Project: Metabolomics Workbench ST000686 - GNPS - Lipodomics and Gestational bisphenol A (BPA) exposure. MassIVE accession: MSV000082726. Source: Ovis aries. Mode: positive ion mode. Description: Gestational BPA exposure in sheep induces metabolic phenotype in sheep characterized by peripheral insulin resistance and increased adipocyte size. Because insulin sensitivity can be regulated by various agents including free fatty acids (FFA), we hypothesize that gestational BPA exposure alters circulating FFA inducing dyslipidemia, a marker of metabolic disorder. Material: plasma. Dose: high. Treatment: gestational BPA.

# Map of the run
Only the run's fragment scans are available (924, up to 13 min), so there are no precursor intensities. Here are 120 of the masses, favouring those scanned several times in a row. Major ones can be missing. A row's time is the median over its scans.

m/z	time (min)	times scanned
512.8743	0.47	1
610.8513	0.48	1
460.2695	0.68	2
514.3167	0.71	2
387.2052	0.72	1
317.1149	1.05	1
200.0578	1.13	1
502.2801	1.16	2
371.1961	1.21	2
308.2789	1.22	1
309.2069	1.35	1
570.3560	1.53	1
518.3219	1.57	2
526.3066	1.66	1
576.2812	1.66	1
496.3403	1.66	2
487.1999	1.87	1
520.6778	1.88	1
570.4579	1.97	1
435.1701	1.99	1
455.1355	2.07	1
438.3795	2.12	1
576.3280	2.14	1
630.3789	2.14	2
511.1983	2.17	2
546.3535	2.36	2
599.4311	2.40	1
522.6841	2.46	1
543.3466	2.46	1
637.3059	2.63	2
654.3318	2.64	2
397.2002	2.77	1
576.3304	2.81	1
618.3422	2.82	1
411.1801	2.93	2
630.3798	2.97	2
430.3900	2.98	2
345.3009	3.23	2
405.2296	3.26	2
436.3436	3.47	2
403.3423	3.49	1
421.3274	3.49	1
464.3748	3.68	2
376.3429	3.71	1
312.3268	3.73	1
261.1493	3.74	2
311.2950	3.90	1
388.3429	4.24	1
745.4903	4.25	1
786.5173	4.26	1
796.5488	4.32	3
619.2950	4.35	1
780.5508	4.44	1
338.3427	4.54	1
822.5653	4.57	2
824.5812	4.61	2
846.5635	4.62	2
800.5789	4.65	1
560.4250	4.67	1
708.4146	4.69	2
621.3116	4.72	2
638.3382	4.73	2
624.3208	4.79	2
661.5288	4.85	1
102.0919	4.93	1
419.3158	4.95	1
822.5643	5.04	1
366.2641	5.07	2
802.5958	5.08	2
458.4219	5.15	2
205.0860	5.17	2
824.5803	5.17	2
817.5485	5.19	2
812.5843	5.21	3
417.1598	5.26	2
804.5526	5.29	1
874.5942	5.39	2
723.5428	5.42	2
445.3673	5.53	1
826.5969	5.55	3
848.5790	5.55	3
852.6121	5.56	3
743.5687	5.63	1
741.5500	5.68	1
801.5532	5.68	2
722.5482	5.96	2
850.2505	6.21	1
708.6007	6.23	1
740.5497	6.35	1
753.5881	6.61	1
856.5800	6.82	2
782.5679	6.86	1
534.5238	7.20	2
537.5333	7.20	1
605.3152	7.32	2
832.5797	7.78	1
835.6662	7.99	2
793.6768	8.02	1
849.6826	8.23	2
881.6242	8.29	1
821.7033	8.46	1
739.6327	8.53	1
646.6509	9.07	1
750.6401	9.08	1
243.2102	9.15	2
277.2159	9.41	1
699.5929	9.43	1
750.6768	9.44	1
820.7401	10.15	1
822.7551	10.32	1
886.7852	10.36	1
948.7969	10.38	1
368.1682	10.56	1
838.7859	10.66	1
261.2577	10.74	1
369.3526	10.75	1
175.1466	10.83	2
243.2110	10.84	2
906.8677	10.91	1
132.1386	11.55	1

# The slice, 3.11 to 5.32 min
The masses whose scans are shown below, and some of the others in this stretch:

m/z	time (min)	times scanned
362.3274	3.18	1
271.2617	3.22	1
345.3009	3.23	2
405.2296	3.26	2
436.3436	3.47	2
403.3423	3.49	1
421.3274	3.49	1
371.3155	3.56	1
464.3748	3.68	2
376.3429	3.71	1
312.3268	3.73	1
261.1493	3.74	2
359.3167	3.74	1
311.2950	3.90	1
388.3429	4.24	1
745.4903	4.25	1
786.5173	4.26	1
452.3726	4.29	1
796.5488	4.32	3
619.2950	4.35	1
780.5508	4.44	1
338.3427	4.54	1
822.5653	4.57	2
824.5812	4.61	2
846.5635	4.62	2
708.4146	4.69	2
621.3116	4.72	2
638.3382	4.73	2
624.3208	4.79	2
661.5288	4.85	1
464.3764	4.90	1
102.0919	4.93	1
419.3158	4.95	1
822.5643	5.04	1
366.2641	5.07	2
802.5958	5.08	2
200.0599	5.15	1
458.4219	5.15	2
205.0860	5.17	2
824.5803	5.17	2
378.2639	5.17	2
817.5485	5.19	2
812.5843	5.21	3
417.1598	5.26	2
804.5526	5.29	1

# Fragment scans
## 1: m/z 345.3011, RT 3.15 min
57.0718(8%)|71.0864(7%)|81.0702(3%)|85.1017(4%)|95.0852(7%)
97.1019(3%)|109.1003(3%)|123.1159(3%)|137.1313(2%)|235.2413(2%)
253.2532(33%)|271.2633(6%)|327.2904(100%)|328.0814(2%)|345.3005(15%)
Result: Composition C20H41O4+; not identified further. Class: Glycerolipids.
Assigned peaks: 345.3005 C20H41O4+ precursor | 327.2904 C20H39O3+ (H2O lost) | 271.2633 C17H35O2+ (C3H6O2 lost) | 253.2532 C17H33O+ (C3H8O3 lost) | 95.0852 C7H11+ | 85.1017 C6H13+ | 71.0864 C5H11+

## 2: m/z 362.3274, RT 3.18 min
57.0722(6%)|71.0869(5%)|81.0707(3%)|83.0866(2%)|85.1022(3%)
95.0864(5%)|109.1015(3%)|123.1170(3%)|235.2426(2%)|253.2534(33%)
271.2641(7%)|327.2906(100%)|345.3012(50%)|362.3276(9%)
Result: Likely the lipid MG 17:0 (C20H40O4, [M+NH4]+).
Assigned peaks: 362.3276 C20H44NO4+ precursor | 345.3012 C20H41O4+ (NH3 lost) | 327.2906 C20H39O3+ (H2O + NH3 lost) | 271.2641 C17H35O2+ (C3H9NO2 lost) | 253.2534 C17H33O+ | 95.0864 C7H11+ | 71.0869 C5H11+

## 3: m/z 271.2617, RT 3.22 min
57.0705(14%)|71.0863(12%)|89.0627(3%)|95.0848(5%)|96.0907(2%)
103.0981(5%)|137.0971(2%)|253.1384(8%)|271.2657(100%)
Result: Ion C17H35O2+, likely [M+H]+ of C17H34O2; structure open.
Assigned peaks: 271.2657 C17H35O2+ precursor | 95.0848 C7H11+ | 71.0863 C5H11+ | 57.0705 C4H9+
Structure candidates for C17H34O2 [M+H]+, most likely first: Methyl hexadecanoate, CCCCCCCCCCCCCCCC(=O)OC (46%) | other (54%)

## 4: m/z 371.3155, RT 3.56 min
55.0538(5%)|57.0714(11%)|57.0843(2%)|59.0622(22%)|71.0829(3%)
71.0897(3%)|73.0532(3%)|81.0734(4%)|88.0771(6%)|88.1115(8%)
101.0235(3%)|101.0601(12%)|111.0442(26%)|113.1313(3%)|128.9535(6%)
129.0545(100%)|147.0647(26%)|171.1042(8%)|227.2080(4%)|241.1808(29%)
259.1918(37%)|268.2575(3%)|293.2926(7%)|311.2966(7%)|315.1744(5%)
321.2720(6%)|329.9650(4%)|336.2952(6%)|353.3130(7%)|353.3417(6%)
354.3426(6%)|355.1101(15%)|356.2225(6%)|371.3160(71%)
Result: Ion C22H43O4+, likely [M+H]+ of C22H42O4; structure open.
Assigned peaks: 371.3160 C22H43O4+ precursor | 311.2966 C20H39O2+ (C2H4O2 lost) | 259.1918 C14H27O4+ | 241.1808 C14H25O3+ | 147.0647 C6H11O4+ | 129.0545 C6H9O3+ | 111.0442 C6H7O2+ | 101.0601 C5H9O2+ | 57.0714 C4H9+ | 55.0538 C4H7+

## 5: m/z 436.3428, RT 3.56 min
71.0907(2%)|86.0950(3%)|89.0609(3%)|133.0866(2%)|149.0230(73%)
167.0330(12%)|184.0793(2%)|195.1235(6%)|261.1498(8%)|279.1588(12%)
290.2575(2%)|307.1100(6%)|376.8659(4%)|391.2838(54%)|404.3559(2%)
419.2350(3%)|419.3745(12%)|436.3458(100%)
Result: Ion C26H46NO4+, likely [M+NH4]+ of C26H42O4; structure open.
Assigned peaks: 436.3458 C26H46NO4+ precursor | 391.2838 C24H39O4+ (C2H7N lost) | 279.1588 C16H23O4+ | 167.0330 C8H7O4+ | 149.0230 C8H5O3+

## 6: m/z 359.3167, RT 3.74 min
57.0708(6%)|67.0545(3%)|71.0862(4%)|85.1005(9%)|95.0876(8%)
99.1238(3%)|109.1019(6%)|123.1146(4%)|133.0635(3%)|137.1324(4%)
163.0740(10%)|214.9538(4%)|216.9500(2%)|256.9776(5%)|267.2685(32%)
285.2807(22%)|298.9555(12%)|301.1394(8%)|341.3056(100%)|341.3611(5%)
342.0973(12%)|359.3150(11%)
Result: Composition C21H43O4+; not identified further. Class: Glycerolipids.
Assigned peaks: 359.3150 C21H43O4+ precursor | 341.3056 C21H41O3+ (H2O lost) | 285.2807 C18H37O2+ (C3H6O2 lost) | 267.2685 C18H35O+ (C3H8O3 lost) | 109.1019 C8H13+ | 85.1005 C6H13+ | 71.0862 C5H11+ | 57.0708 C4H9+

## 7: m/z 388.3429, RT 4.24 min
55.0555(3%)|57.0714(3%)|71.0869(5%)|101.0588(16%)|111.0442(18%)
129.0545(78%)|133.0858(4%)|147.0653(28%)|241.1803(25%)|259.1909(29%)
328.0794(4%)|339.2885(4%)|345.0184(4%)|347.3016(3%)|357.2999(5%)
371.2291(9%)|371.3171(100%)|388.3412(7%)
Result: Composition C22H46NO4+; not identified further.
Assigned peaks: 388.3412 C22H46NO4+ precursor | 371.3171 C22H43O4+ (NH3 lost) | 357.2999 C21H41O4+ (CH5N lost) | 339.2885 C21H39O3+ | 259.1909 C14H27O4+ | 147.0653 C6H11O4+ | 129.0545 C6H9O3+ | 111.0442 C6H7O2+ | 101.0588 C5H9O2+ | 71.0869 C5H11+

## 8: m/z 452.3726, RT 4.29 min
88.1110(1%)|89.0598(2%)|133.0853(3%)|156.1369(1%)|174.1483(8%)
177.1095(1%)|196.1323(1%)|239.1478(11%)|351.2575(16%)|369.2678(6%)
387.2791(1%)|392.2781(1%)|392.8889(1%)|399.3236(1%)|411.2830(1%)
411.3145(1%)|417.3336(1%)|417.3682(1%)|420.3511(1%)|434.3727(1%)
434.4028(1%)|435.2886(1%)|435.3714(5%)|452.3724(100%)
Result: Ion C25H51NNaO4+, likely [M+Na]+ of C25H51NO4; structure open. Class: Fatty Acyls. Another ion of the same compound would help confirm this.
Assigned peaks: 452.3724 C25H51NNaO4+ precursor | 174.1483 C9H20NO2+ | 156.1369 C9H18NO+ | 88.1110 C5H14N+

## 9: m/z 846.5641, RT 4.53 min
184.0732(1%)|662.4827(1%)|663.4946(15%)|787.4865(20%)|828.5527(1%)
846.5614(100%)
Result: [M+Na]+ of PC 38:5;O, C46H82NO9P.
Assigned peaks: 846.5614 C46H82NNaO9P+ precursor | 828.5527 C46H80NNaO8P+ (H2O lost) | 787.4865 C43H73NaO9P+ (C3H9N lost)

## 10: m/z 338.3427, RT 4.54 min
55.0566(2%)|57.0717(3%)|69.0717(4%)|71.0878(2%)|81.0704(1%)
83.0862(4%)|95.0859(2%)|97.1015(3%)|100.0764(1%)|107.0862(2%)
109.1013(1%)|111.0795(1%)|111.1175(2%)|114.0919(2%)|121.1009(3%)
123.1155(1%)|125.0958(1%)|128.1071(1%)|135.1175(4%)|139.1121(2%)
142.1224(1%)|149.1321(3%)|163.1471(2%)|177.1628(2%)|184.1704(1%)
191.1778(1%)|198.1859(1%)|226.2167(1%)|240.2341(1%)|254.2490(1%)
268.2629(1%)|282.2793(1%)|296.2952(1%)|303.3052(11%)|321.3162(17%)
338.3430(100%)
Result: Composition C22H44NO+; not identified further. Class: Fatty Acyls.
Assigned peaks: 338.3430 C22H44NO+ precursor | 321.3162 C22H41O+ (NH3 lost) | 303.3052 C22H39+ (H2O + NH3 lost) | 296.2952 C19H38NO+ (C3H6 lost) | 282.2793 C18H36NO+ (C4H8 lost) | 268.2629 C17H34NO+ (C5H10 lost) | 254.2490 C16H32NO+ (C6H12 lost) | 240.2341 C15H30NO+ (C7H14 lost) | 226.2167 C14H28NO+ | 198.1859 C12H24NO+ | 184.1704 C11H22NO+ | 177.1628 C13H21+ | 163.1471 C12H19+ | 149.1321 C11H17+ | 142.1224 C8H16NO+ | 139.1121 C9H15O+ | 135.1175 C10H15+ | 128.1071 C7H14NO+ | 125.0958 C8H13O+ | 123.1155 C9H15+ | 121.1009 C9H13+ | 114.0919 C6H12NO+ | 111.1175 C8H15+ | 111.0795 C7H11O+ | 109.1013 C8H13+ | 107.0862 C8H11+ | 100.0764 C5H10NO+ | 97.1015 C7H13+ | 95.0859 C7H11+ | 83.0862 C6H11+ | 81.0704 C6H9+

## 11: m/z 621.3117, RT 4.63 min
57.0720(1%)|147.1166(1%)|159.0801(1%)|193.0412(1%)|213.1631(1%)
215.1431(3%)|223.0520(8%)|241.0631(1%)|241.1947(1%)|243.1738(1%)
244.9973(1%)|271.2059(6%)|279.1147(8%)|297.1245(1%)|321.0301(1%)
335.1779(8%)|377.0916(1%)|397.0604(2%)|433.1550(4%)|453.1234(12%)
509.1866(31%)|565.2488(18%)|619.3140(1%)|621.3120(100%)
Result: Ion C33H51O7P2+, likely [M+H]+ of C33H50O7P2; structure open. Class: Benzene and substituted derivatives.
Assigned peaks: 621.3120 C33H51O7P2+ precursor | 565.2488 C29H43O7P2+ (C4H8 lost) | 509.1866 C25H35O7P2+ | 453.1234 C21H27O7P2+ | 433.1550 C19H31O7P2+ | 397.0604 C17H19O7P2+ | 271.2059 C19H27O+ | 223.0520 C11H12O3P+ | 215.1431 C15H19O+

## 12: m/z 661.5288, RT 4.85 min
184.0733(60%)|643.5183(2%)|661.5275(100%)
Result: Ion C36H74N2O6P+, likely [M+H]+ of C36H73N2O6P; structure open.
Assigned peaks: 661.5275 C36H74N2O6P+ precursor | 184.0733 C5H15NO4P+

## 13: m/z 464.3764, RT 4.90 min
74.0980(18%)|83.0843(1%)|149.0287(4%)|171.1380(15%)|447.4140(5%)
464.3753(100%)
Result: Small ions: 83.0843 C6H11+, 74.0980 C4H12N+. Tentative formulas, best first: C25H54NO4S+, score 0.12.

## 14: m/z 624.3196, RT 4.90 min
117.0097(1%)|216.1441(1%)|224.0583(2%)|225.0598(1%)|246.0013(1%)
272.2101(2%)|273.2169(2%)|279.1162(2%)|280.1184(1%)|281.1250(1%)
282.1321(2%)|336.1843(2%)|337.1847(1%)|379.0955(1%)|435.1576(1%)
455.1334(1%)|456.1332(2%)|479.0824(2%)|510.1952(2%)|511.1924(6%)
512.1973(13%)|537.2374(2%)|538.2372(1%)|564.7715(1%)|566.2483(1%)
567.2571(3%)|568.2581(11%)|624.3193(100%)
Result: Best formula C34H38FN9O2 as [M+H]+; not identified further.
Assigned peaks: 624.3193 C34H39FN9O2+ precursor | 568.2581 C30H31FN9O2+ (C4H8 lost) | 567.2571 C31H32FN8O2+ (C3H7N lost) | 538.2372 C30H29FN7O2+ (C4H10N2 lost) | 537.2374 C31H30FN6O2+ (C3H9N3 lost) | 512.1973 C26H23FN9O2+ | 456.1332 C22H15FN9O2+ | 455.1334 C23H16FN8O2+ | 337.1847 C20H22FN4+ | 273.2169 C10H25N8O+

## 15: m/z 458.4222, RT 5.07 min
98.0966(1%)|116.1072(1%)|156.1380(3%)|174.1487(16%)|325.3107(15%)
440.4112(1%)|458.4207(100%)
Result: Ion C27H56NO4+, likely [M+H]+ of C27H55NO4; structure open.
Assigned peaks: 458.4207 C27H56NO4+ precursor | 440.4112 C27H54NO3+ (H2O lost) | 325.3107 C21H41O2+ | 174.1487 C9H20NO2+ | 156.1380 C9H18NO+ | 116.1072 C6H14NO+ | 98.0966 C6H12N+
Structure candidates for C27H55NO4 [M+H]+, most likely first: CCCCCCCCCCCCCCCCCC(=O)OC(C)CN(CC(C)O)CC(C)O (in silico) (10%) | other (90%)

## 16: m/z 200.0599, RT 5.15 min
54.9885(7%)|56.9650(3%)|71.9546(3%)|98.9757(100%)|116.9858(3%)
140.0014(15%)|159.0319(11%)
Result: Probably not a sample metabolite as such: calcium adduct ion, CaC7H14NO3+.

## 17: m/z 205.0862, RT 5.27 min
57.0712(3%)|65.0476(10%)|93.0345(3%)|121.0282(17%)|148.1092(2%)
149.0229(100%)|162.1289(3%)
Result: Composition C12H13O3+; not identified further. Class: Benzene and substituted derivatives.
Assigned peaks: 149.0229 C8H5O3+ (C4H8 lost) | 121.0282 C7H5O2+ (C5H8O lost)

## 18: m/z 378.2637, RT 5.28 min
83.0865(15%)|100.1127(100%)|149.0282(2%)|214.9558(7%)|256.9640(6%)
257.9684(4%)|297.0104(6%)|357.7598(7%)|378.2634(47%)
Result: Ion C22H36NO4+, likely [M+H]+ of C22H35NO4; structure open.
Assigned peaks: 378.2634 C22H36NO4+ precursor | 100.1127 C6H14N+ | 83.0865 C6H11+

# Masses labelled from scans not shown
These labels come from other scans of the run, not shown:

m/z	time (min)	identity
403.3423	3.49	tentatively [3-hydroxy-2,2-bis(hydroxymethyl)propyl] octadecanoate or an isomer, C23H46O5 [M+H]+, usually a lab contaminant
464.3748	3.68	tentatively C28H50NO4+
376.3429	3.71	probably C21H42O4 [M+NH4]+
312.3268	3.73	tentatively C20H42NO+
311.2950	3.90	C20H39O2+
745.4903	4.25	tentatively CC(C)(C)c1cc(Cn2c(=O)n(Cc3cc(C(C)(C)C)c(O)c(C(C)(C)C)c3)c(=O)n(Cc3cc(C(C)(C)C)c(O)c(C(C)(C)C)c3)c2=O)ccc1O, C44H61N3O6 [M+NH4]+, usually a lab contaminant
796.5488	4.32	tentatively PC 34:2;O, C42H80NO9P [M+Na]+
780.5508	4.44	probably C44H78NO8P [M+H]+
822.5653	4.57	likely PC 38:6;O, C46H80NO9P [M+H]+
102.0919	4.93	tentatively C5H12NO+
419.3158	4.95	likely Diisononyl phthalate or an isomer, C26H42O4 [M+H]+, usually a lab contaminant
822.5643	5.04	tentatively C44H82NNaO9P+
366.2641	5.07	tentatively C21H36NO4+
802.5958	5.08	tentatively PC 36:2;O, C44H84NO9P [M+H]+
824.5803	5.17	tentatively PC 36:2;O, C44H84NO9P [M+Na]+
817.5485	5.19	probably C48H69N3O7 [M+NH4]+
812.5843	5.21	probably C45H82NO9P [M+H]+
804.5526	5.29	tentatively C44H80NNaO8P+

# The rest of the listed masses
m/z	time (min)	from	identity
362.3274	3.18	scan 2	likely MG 17:0, C20H40O4 [M+NH4]+
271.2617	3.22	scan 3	probably C17H34O2 [M+H]+
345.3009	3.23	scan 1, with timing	probably [M+H]+ of the molecule that gives 362.3274 (likely MG 17:0)
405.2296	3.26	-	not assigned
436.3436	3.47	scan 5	probably C26H42O4 [M+NH4]+
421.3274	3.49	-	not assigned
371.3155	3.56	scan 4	probably C22H42O4 [M+H]+
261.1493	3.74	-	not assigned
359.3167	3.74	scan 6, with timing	probably [M+H]+ of the molecule that gives 376.3429 (C21H42O4)
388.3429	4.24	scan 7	C22H46NO4+
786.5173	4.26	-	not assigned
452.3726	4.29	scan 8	probably C25H51NO4 [M+Na]+
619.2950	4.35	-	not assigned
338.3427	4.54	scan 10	C22H44NO+
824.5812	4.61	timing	probably [M+H]+ of the molecule that gives 846.5635 (PC 38:5;O)
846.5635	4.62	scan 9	PC 38:5;O, C46H82NO9P [M+Na]+
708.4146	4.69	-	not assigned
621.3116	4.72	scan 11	probably C33H50O7P2 [M+H]+
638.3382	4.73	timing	probably [M+NH4]+ of the molecule that gives 621.3116 (C33H50O7P2)
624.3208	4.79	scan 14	probably C34H38FN9O2 [M+H]+
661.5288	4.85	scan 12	probably C36H73N2O6P [M+H]+
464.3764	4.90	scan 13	not assigned
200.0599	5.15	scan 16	probably a calcium adduct ion
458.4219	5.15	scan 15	probably C27H55NO4 [M+H]+
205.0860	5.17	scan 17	C12H13O3+
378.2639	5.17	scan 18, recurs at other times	probably C22H35NO4 [M+H]+ (perhaps background, or a peak's tail)
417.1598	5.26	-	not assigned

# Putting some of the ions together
- At 3.18 min, 2 masses probably come from one molecule, likely MG 17:0 (C20H40O4): 362.3274 [M+NH4]+ and 345.3009 [M+H]+.
- At 3.71 min, 2 masses probably come from one molecule, C21H42O4: 376.3429 [M+NH4]+ and 359.3167 [M+H]+.
- At 4.62 min, 2 masses probably come from one molecule, PC 38:5;O (C46H82NO9P): 846.5635 [M+Na]+ and 824.5812 [M+H]+.
- At 4.72 min, 2 masses probably come from one molecule, C33H50O7P2: 621.3116 [M+H]+ and 638.3382 [M+NH4]+.